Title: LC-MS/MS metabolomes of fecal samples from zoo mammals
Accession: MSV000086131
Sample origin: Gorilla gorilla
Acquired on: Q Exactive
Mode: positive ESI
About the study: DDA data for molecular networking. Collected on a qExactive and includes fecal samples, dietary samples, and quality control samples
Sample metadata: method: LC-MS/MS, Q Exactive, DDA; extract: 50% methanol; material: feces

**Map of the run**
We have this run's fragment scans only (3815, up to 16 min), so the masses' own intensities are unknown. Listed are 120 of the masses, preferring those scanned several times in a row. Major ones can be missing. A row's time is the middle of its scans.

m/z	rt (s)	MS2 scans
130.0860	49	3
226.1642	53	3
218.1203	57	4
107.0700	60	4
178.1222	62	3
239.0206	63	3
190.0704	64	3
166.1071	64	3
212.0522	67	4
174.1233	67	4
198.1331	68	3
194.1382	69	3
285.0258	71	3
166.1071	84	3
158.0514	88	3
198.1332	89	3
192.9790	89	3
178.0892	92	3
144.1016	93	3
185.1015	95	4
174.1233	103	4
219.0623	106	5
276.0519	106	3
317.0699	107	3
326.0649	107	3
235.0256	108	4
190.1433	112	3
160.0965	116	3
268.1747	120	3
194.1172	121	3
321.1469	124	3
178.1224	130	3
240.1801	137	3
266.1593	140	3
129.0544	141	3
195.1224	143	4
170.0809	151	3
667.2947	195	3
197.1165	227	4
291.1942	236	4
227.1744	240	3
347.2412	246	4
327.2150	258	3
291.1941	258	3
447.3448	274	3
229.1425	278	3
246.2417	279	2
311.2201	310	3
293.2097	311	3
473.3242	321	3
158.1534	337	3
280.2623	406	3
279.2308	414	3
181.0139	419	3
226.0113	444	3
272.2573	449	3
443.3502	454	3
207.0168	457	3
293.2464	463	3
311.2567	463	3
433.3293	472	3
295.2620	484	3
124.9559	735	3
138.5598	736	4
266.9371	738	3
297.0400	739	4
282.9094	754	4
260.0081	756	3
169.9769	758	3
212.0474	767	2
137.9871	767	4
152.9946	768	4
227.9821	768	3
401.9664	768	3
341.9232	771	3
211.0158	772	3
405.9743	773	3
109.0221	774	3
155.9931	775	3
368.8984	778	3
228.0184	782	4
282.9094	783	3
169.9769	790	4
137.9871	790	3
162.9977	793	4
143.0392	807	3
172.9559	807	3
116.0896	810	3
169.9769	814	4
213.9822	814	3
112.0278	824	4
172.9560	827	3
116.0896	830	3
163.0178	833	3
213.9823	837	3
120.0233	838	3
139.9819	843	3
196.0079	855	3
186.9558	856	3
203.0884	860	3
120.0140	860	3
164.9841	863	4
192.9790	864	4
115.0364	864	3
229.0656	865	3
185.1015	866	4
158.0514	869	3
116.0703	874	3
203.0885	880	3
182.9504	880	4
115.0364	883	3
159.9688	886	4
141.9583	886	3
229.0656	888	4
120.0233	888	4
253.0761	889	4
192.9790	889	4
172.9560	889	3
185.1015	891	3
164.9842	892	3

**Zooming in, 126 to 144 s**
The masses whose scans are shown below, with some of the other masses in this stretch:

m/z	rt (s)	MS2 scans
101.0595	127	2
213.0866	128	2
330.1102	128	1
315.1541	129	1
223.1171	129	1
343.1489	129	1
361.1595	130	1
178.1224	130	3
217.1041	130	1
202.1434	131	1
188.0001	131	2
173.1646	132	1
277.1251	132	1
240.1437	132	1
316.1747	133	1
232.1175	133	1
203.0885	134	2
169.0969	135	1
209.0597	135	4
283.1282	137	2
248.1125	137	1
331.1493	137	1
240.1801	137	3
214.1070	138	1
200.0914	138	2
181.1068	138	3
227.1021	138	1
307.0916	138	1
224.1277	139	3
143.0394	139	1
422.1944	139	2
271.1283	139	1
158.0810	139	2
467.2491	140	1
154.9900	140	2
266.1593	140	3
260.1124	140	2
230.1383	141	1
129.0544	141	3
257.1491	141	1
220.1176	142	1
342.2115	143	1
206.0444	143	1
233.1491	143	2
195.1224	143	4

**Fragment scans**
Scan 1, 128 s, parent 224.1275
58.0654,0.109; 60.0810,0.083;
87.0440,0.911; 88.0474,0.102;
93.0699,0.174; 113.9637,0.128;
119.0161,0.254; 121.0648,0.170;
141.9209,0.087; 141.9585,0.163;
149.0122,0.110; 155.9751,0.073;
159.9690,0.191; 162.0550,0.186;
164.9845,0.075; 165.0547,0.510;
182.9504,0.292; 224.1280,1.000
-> Tentative composition C12H18NO3+.
Peak formulas, by exact mass:
  58.0654 = C3H8N+
  60.0810 = C3H10N+
  87.0440 = C4H7O2+
  93.0699 = C7H9+
  121.0648 = C8H9O+
  162.0550 = C9H8NO2+
  165.0547 = C9H9O3+ (C3H9N lost)
  224.1280 = precursor

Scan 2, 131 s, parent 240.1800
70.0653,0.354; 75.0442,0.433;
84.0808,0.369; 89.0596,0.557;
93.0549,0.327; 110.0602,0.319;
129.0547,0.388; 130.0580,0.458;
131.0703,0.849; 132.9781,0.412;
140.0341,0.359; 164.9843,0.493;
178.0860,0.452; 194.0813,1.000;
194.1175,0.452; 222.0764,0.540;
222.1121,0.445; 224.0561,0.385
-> Tentative composition C10H26NO5+. This scan alone may not settle the call.

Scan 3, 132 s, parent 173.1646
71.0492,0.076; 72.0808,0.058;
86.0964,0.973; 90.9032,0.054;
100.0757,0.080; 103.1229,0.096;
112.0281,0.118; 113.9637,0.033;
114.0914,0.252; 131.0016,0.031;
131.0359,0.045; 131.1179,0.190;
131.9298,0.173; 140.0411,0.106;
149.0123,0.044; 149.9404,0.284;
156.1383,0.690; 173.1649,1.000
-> Likely formula C9H20N2O ([M+H]+, ion C9H21N2O+). Likely class: Carboximidic acids and derivatives.
Candidates for C9H20N2O [M+H]+, with the chance of each:
  N-(5-aminopentyl)butanamide, CCCC(=O)NCCCCCN (in silico): 0.10
  N-(5-aminopentyl)-2-methylpropanamide, CC(C)C(=O)NCCCCCN: 0.09
  other: 0.81
Peak formulas, by exact mass:
  71.0492 = C4H7O+
  72.0808 = C4H10N+
  86.0964 = C5H12N+ (C4H9NO lost)
  100.0757 = C5H10NO+ (C4H11N lost)
  103.1229 = C5H15N2+ (C4H6O lost)
  114.0914 = C6H12NO+ (C3H9N lost)
  131.1179 = C6H15N2O+ (C3H6 lost)
  156.1383 = C9H18NO+ (NH3 lost)
  173.1649 = precursor

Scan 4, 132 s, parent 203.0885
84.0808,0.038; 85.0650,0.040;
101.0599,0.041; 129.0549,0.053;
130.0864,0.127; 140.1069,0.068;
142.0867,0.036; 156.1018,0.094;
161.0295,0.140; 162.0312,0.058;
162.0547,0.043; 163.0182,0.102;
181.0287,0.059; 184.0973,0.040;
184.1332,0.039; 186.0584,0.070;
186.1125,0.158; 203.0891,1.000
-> Small ions: 130.0864 C6H12NO2+, 129.0549 C6H9O3+, 84.0808 C5H10N+. Often a marker: 84.0808 (lysine or pipecolate immonium); isomers are possible.

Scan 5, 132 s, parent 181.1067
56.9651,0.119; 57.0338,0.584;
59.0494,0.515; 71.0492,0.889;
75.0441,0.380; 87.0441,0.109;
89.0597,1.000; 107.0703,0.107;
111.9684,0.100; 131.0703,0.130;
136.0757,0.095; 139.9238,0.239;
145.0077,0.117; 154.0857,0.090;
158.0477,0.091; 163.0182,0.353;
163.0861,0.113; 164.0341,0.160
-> Likely formula C7H16O5 ([M+H]+, ion C7H17O5+). Likely class: Glycerolipids.
Candidates for C7H16O5 [M+H]+, with the chance of each:
  3-(2-hydroxy-3-methoxypropoxy)propane-1,2-diol, COCC(O)COCC(O)CO: 0.16
  3-[(2S)-3-hydroxy-2-methoxypropoxy]propane-1,2-diol, COC(CO)COCC(O)CO: 0.12
  COCC(CO)OC(CO)CO (in silico): 0.05
  2-(2-hydroxy-3-methoxypropoxy)propane-1,3-diol, COCC(O)COC(CO)CO: 0.04
  other: 0.63
Peak formulas, by exact mass:
  57.0338 = C3H5O+
  59.0494 = C3H7O+
  71.0492 = C4H7O+
  75.0441 = C3H7O2+
  87.0441 = C4H7O2+
  89.0597 = C4H9O2+ (C3H8O3 lost)
  107.0703 = C4H11O3+ (C3H6O2 lost)
  131.0703 = C6H11O3+

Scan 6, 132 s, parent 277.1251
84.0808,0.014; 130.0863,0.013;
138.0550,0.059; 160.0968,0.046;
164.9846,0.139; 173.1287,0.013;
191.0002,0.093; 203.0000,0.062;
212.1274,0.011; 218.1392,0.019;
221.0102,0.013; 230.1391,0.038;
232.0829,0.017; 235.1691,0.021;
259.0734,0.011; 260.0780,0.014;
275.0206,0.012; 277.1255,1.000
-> Small ions: 160.0968 C7H14NO3+.

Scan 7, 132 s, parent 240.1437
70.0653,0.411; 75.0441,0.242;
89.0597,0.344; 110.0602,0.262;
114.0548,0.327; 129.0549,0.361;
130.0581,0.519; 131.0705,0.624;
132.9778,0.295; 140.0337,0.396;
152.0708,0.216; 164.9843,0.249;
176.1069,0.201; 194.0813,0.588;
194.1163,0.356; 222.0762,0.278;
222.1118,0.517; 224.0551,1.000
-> Tentative composition C9H22NO6+. This scan alone may not settle the call.

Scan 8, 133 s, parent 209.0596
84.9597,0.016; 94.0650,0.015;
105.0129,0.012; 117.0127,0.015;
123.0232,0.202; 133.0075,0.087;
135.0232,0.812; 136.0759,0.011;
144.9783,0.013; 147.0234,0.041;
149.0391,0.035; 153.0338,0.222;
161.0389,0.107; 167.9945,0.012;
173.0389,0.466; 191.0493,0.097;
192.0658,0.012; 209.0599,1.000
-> Mass differences fit H2O to 191.0493, 2 H2O to 173.0389. Ranked ion formulas (unconfirmed): C14H9O2+ 0.82.

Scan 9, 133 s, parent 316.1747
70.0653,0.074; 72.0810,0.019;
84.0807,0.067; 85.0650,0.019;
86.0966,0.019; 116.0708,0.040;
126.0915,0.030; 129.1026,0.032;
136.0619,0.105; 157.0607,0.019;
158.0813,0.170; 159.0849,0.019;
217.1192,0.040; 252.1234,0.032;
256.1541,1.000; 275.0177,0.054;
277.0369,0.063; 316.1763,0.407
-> Mass differences fit C2H4O2 to 256.1541. Ranked ion formulas (unconfirmed): C15H26NO6+ 0.83. The first would be C15H25NO6 as [M+H]+. Assuming C15H26NO6+: fragment formulas: 256.1541 C13H22NO4+, 158.0813 C7H12NO3+, 84.0807 C5H10N+, 70.0653 C4H8N+.

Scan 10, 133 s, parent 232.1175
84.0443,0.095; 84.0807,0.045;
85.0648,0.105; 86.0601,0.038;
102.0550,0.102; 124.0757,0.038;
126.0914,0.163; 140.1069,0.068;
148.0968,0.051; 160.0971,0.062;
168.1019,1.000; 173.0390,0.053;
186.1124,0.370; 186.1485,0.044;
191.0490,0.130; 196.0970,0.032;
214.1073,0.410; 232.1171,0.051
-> Likely formula C10H17NO5 ([M+H]+, ion C10H18NO5+). Likely class: Carboxylic acids and derivatives.
Peak formulas, by exact mass:
  84.0443 = C4H6NO+
  84.0807 = C5H10N+
  85.0648 = C5H9O+
  102.0550 = C4H8NO2+
  126.0914 = C7H12NO+
  140.1069 = C8H14NO+ (C2H4O4 lost)
  148.0968 = C6H14NO3+ (C4H4O2 lost)
  160.0971 = C7H14NO3+ (C3H4O2 lost)
  168.1019 = C9H14NO2+ (CH2O2 + H2O lost)
  186.1124 = C9H16NO3+ (CH2O2 lost)
  214.1073 = C10H16NO4+ (H2O lost)
  232.1171 = precursor

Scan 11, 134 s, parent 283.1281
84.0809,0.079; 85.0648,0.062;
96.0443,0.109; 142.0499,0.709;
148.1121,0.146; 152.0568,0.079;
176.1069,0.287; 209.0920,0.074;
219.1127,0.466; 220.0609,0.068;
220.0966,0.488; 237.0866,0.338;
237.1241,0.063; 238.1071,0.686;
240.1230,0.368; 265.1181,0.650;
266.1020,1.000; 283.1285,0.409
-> Ion formula C13H19N2O5+; adduct and structure open.
Peak formulas, by exact mass:
  84.0809 = C5H10N+
  85.0648 = C5H9O+
  96.0443 = C5H6NO+
  142.0499 = C6H8NO3+
  148.1121 = C10H14N+
  176.1069 = C11H14NO+
  209.0920 = C10H13N2O3+ (C3H6O2 lost)
  219.1127 = C12H15N2O2+ (CH2O2 + H2O lost)
  220.0609 = C11H10NO4+
  220.0966 = C12H14NO3+ (CH5NO2 lost)
  237.0866 = C11H13N2O4+ (C2H6O lost)
  237.1241 = C12H17N2O3+ (CH2O2 lost)
  238.1071 = C12H16NO4+ (CH3NO lost)
  240.1230 = C12H18NO4+ (HNCO lost)
  265.1181 = C13H17N2O4+ (H2O lost)
  266.1020 = C13H16NO5+ (NH3 lost)
  283.1285 = precursor

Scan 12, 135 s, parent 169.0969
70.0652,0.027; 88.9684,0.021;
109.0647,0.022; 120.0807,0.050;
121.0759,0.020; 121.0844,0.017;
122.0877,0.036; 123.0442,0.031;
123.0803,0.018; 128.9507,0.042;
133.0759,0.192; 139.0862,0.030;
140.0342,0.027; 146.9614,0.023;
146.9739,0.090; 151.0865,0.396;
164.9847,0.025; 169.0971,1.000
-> Likely formula C8H12N2O2 ([M+H]+, ion C8H13N2O2+).
Candidates for C8H12N2O2 [M+H]+, with the chance of each:
  2-[5-(2-hydroxyethyl)pyrazin-2-yl]ethanol, OCCc1cnc(CCO)cn1: 0.23
  2-[3-(2-hydroxyethyl)pyrazin-2-yl]ethanol, OCCc1nccnc1CCO: 0.19
  other: 0.58
Peak formulas, by exact mass:
  70.0652 = C4H8N+ (C4H5NO2 lost)
  109.0647 = C7H9O+ (CH4N2O lost)
  121.0759 = C7H9N2+ (CH4O2 lost)
  123.0442 = C7H7O2+ (CH6N2 lost)
  133.0759 = C8H9N2+ (2 H2O lost)
  139.0862 = C7H11N2O+ (CH2O lost)
  151.0865 = C8H11N2O+ (H2O lost)
  169.0971 = precursor

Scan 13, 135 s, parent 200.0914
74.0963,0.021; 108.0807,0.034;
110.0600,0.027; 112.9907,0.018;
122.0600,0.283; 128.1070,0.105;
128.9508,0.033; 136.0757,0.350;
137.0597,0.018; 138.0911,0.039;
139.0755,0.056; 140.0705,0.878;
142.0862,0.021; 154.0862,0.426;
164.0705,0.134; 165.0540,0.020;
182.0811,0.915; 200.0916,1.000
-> Ion formula C9H14NO4+; adduct and structure open.
Peak formulas, by exact mass:
  122.0600 = C7H8NO+ (C2H6O3 lost)
  128.1070 = C7H14NO+ (C2O3 lost)
  136.0757 = C8H10NO+ (CH2O2 + H2O lost)
  138.0911 = C8H12NO+ (CH2O3 lost)
  139.0755 = C8H11O2+ (CH3NO2 lost)
  140.0705 = C7H10NO2+ (C2H4O2 lost)
  154.0862 = C8H12NO2+ (CH2O2 lost)
  164.0705 = C9H10NO2+ (2 H2O lost)
  182.0811 = C9H12NO3+ (H2O lost)
  200.0916 = precursor

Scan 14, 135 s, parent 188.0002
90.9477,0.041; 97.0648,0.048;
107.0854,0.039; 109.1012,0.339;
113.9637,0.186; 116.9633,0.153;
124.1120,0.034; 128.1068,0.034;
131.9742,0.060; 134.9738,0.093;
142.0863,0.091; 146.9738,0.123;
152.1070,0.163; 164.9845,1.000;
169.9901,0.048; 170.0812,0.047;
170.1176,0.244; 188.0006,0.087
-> Reads as iron adduct ion (FeC5H10NO3+).

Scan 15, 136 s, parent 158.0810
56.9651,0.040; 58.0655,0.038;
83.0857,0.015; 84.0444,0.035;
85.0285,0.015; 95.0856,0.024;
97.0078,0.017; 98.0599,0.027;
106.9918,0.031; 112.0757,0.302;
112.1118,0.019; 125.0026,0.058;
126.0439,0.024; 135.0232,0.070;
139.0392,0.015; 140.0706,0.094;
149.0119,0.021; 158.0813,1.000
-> Likely formula C7H11NO3 ([M+H]+, ion C7H12NO3+). This scan alone may not settle the call.
Peak formulas, by exact mass:
  58.0655 = C3H8N+
  83.0857 = C6H11+ (CHNO3 lost)
  84.0444 = C4H6NO+ (C3H6O2 lost)
  85.0285 = C4H5O2+ (C3H7NO lost)
  98.0599 = C5H8NO+ (C2H4O2 lost)
  112.0757 = C6H10NO+ (CH2O2 lost)
  140.0706 = C7H10NO2+ (H2O lost)
  158.0813 = precursor

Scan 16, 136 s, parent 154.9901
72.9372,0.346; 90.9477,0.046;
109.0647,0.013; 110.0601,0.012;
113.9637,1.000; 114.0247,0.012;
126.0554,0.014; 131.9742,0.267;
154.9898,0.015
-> Likely inorganic or metal-containing ion.

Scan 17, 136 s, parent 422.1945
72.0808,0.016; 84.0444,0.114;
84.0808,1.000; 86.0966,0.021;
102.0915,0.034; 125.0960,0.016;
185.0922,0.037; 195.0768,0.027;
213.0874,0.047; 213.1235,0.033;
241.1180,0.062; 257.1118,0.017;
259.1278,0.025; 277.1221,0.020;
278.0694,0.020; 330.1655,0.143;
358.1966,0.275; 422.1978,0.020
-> Small ions: 84.0808 C5H10N+, 84.0444 C4H6NO+. Often a marker: 84.0808 (lysine or pipecolate immonium); isomers are possible. Ranked ion formulas (unconfirmed): C17H32N3O7S+ 0.20.

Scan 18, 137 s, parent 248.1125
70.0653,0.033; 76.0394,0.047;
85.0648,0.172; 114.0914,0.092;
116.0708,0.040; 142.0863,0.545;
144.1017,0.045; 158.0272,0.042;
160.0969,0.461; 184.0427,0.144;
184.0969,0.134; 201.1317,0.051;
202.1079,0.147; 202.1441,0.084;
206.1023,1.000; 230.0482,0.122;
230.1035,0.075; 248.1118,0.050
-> Likely formula C10H17NO6 ([M+H]+, ion C10H18NO6+). Likely class: Carboxylic acids and derivatives.
Peak formulas, by exact mass:
  76.0394 = C2H6NO2+
  85.0648 = C5H9O+
  114.0914 = C6H12NO+
  142.0863 = C7H12NO2+
  144.1017 = C7H14NO2+
  160.0969 = C7H14NO3+ (C3H4O3 lost)
  184.0969 = C9H14NO3+ (CH2O2 + H2O lost)
  202.1079 = C9H16NO4+ (CH2O2 lost)
  206.1023 = C8H16NO5+ (C2H2O lost)
  248.1118 = precursor

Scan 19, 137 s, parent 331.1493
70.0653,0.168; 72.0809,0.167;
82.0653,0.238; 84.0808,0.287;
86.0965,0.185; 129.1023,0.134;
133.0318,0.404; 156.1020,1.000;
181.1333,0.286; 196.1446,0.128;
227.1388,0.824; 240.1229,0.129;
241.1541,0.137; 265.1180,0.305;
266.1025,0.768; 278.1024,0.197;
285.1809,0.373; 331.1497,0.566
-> Tentative composition C14H23N2O7+.
Peak formulas, by exact mass:
  70.0653 = C4H8N+
  72.0809 = C4H10N+
  82.0653 = C5H8N+
  84.0808 = C5H10N+
  86.0965 = C5H12N+
  129.1023 = C6H13N2O+
  156.1020 = C8H14NO2+
  181.1333 = C10H17N2O+
  227.1388 = C11H19N2O3+
  240.1229 = C12H18NO4+ (C2H5NO3 lost)
  241.1541 = C12H21N2O3+ (C2H2O4 lost)
  265.1180 = C13H17N2O4+
  266.1025 = C13H16NO5+
  278.1024 = C14H16NO5+ (2 H2O + NH3 lost)
  331.1497 = precursor

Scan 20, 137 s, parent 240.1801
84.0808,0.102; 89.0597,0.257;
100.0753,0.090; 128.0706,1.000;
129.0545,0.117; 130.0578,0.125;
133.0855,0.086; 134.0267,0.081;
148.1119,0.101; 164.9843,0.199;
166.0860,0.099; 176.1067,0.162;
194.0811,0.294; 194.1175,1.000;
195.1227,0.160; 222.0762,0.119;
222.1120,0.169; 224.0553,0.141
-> Ion formula C10H26NO5+; adduct and structure open. This scan alone may not settle the call.

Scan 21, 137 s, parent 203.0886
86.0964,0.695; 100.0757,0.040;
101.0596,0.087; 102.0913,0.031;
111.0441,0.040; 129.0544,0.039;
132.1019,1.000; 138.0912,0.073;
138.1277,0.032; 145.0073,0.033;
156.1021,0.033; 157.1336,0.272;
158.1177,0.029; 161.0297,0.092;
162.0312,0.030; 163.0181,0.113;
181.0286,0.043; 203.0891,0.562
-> Small ions: 138.0912 C8H12NO+.

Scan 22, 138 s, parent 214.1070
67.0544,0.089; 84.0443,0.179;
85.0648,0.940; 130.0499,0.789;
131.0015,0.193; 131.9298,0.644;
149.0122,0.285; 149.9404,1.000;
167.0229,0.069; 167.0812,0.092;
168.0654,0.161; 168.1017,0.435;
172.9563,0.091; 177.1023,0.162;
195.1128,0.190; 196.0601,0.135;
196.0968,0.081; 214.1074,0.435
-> Tentative composition C10H16NO4+. This ion alone may not settle the call.

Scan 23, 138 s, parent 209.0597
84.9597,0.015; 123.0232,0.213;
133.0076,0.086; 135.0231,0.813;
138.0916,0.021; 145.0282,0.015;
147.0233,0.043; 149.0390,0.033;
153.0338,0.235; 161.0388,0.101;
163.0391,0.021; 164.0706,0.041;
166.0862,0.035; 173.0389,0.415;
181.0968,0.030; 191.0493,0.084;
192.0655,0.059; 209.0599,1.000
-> Reads as calcium adduct ion (CaC8H13N2O2+). This scan alone may not settle the call.

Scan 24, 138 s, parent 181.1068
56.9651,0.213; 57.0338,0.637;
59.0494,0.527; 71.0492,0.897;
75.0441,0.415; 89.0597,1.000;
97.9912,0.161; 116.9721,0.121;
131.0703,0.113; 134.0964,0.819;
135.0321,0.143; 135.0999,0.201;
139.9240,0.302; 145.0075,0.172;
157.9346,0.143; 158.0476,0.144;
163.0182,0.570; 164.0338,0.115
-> Likely formula C7H16O5 ([M+H]+, ion C7H17O5+). Likely class: Glycerolipids. This scan alone may not settle the call.
Candidates for C7H16O5 [M+H]+, with the chance of each:
  3-(2-hydroxy-3-methoxypropoxy)propane-1,2-diol, COCC(O)COCC(O)CO: 0.14
  3-[(2S)-3-hydroxy-2-methoxypropoxy]propane-1,2-diol, COC(CO)COCC(O)CO: 0.11
  COCC(CO)OC(CO)CO (in silico): 0.04
  2-(2-hydroxy-3-methoxypropoxy)propane-1,3-diol, COCC(O)COC(CO)CO: 0.04
  other: 0.67
Peak formulas, by exact mass:
  57.0338 = C3H5O+
  59.0494 = C3H7O+
  71.0492 = C4H7O+
  75.0441 = C3H7O2+
  89.0597 = C4H9O2+ (C3H8O3 lost)
  131.0703 = C6H11O3+

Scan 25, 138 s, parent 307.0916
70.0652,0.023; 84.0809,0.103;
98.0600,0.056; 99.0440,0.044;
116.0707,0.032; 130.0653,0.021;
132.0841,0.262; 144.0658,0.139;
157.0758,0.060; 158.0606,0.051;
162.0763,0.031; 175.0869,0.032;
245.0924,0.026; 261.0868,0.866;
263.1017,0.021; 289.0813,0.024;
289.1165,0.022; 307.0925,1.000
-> Tentative composition C14H15N2O6+.
Candidates for C14H14N2O6 [M+H]+, with the chance of each:
  O=C(O)C(Cc1c[nH]c2ccccc12)NC(=O)C(O)C(=O)O (in silico): 0.13
  other: 0.87
Peak formulas, by exact mass:
  84.0809 = C5H10N+
  98.0600 = C5H8NO+
  99.0440 = C5H7O2+
  144.0658 = C6H10NO3+
  157.0758 = C10H9N2+
  158.0606 = C10H8NO+
  261.0868 = C13H13N2O4+ (CH2O2 lost)
  307.0925 = precursor

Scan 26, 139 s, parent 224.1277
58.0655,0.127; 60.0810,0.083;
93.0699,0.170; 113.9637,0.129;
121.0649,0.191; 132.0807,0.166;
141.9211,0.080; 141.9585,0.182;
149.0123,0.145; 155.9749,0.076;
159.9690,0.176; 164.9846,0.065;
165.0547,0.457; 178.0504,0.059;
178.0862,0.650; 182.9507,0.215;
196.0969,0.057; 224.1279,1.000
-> Tentative composition C12H18NO3+. This scan alone may not settle the call.
Peak formulas, by exact mass:
  58.0655 = C3H8N+
  60.0810 = C3H10N+
  93.0699 = C7H9+
  121.0649 = C8H9O+
  132.0807 = C9H10N+ (C3H8O3 lost)
  165.0547 = C9H9O3+ (C3H9N lost)
  178.0862 = C10H12NO2+ (C2H6O lost)
  196.0969 = C10H14NO3+ (C2H4 lost)
  224.1279 = precursor

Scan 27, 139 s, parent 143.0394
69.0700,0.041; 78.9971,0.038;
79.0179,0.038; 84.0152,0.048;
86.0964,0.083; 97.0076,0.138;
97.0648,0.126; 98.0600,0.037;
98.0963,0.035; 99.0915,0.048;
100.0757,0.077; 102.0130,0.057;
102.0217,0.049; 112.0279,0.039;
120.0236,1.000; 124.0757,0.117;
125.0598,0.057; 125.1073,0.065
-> Small ions: 97.0648 C6H9O+.

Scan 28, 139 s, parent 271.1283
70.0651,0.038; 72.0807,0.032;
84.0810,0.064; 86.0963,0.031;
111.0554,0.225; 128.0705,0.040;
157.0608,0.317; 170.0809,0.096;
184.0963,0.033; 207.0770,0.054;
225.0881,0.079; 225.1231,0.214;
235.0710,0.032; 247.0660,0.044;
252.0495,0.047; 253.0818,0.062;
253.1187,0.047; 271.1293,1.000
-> Likely formula C12H18N2O5 ([M+H]+, ion C12H19N2O5+).
Peak formulas, by exact mass:
  70.0651 = C4H8N+
  72.0807 = C4H10N+
  84.0810 = C5H10N+
  86.0963 = C5H12N+
  111.0554 = C5H7N2O+
  128.0705 = C6H10NO2+
  157.0608 = C6H9N2O3+
  170.0809 = C8H12NO3+
  184.0963 = C9H14NO3+ (C3H5NO2 lost)
  207.0770 = C10H11N2O3+
  225.1231 = C11H17N2O3+ (CH2O2 lost)
  253.1187 = C12H17N2O4+ (H2O lost)
  271.1293 = precursor

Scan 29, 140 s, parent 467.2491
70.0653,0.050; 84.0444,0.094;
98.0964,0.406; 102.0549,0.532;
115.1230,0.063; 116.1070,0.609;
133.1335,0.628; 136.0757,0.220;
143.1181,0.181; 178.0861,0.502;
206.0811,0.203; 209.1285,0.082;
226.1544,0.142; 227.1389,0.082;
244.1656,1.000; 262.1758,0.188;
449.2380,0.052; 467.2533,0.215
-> Small ions: 143.1181 C7H15N2O+, 136.0757 C8H10NO+, 133.1335 C6H17N2O+, 116.1070 C6H14NO+, 115.1230 C6H15N2+, 102.0549 C4H8NO2+, 98.0964 C6H12N+, 84.0444 C4H6NO+, 70.0653 C4H8N+. Often a marker: 136.0757 (tyrosine immonium); isomers are possible. Ranked ion formulas (unconfirmed): C22H35N4O7+ 0.40.

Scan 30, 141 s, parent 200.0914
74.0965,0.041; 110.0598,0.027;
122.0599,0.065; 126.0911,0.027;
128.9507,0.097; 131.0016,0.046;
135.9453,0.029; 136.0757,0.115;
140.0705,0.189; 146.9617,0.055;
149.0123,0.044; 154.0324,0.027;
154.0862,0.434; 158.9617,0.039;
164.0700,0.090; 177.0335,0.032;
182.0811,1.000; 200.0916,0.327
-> Ion formula C9H14NO4+; adduct and structure open.
Peak formulas, by exact mass:
  122.0599 = C7H8NO+ (C2H6O3 lost)
  136.0757 = C8H10NO+ (CH2O2 + H2O lost)
  140.0705 = C7H10NO2+ (C2H4O2 lost)
  154.0862 = C8H12NO2+ (CH2O2 lost)
  164.0700 = C9H10NO2+ (2 H2O lost)
  182.0811 = C9H12NO3+ (H2O lost)
  200.0916 = precursor

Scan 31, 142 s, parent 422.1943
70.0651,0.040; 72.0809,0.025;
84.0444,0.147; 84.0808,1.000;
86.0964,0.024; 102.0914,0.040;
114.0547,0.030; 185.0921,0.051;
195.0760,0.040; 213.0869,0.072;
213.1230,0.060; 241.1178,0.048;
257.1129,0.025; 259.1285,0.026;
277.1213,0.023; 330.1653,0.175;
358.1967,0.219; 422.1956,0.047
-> Small ions: 84.0808 C5H10N+, 84.0444 C4H6NO+. Often a marker: 84.0808 (lysine or pipecolate immonium); isomers are possible. Ranked ion formulas (unconfirmed): C17H32N3O7S+ 0.44.

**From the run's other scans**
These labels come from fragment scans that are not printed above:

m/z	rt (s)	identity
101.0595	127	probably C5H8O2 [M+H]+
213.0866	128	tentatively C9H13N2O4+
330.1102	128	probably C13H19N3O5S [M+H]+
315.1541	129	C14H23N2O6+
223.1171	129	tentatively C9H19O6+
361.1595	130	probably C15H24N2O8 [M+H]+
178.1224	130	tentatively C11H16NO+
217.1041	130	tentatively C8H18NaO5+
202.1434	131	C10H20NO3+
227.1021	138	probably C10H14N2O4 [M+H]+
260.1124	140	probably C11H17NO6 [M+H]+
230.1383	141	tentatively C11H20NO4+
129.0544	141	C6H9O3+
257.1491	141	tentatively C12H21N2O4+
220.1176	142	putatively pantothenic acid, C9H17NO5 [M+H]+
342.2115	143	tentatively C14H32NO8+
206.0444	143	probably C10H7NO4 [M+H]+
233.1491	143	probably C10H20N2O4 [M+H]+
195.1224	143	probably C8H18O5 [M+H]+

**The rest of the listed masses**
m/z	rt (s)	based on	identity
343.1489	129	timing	probably [M+H-H2O]+ of the molecule that gives 361.1595 (C15H24N2O8)
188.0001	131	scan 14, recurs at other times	probably an iron adduct ion (perhaps background, or a peak's tail)
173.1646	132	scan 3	probably C9H20N2O [M+H]+
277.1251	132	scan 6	unknown
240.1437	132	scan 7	tentatively C9H22NO6+
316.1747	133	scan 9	unknown
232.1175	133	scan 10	probably C10H17NO5 [M+H]+
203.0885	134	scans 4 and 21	unknown
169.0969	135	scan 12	probably C8H12N2O2 [M+H]+
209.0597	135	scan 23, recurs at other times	probably a calcium adduct ion (perhaps background, or a peak's tail)
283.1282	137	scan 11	C13H19N2O5+
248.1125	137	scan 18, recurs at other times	probably C10H17NO6 [M+H]+ (perhaps background, or a peak's tail)
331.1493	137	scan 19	tentatively C14H23N2O7+
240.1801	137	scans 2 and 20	tentatively C10H26NO5+
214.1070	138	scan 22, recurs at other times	tentatively C10H16NO4+ (perhaps background, or a peak's tail)
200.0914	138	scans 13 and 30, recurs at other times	C9H14NO4+ (perhaps background, or a peak's tail)
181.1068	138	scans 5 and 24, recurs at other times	probably C7H16O5 [M+H]+ (perhaps background, or a peak's tail)
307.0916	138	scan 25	tentatively C14H15N2O6+
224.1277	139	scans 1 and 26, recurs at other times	tentatively C12H18NO3+ (perhaps background, or a peak's tail)
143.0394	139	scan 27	unknown
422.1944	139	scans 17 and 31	unknown
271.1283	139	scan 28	probably C12H18N2O5 [M+H]+
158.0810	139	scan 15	probably C7H11NO3 [M+H]+
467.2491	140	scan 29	unknown
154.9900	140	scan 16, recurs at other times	probably an inorganic or metal-containing ion (perhaps background, or a peak's tail)
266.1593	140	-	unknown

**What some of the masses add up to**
- At 130 s, 2 masses probably come from one molecule, C15H24N2O8: 361.1595 [M+H]+ and 343.1489 [M+H-H2O]+.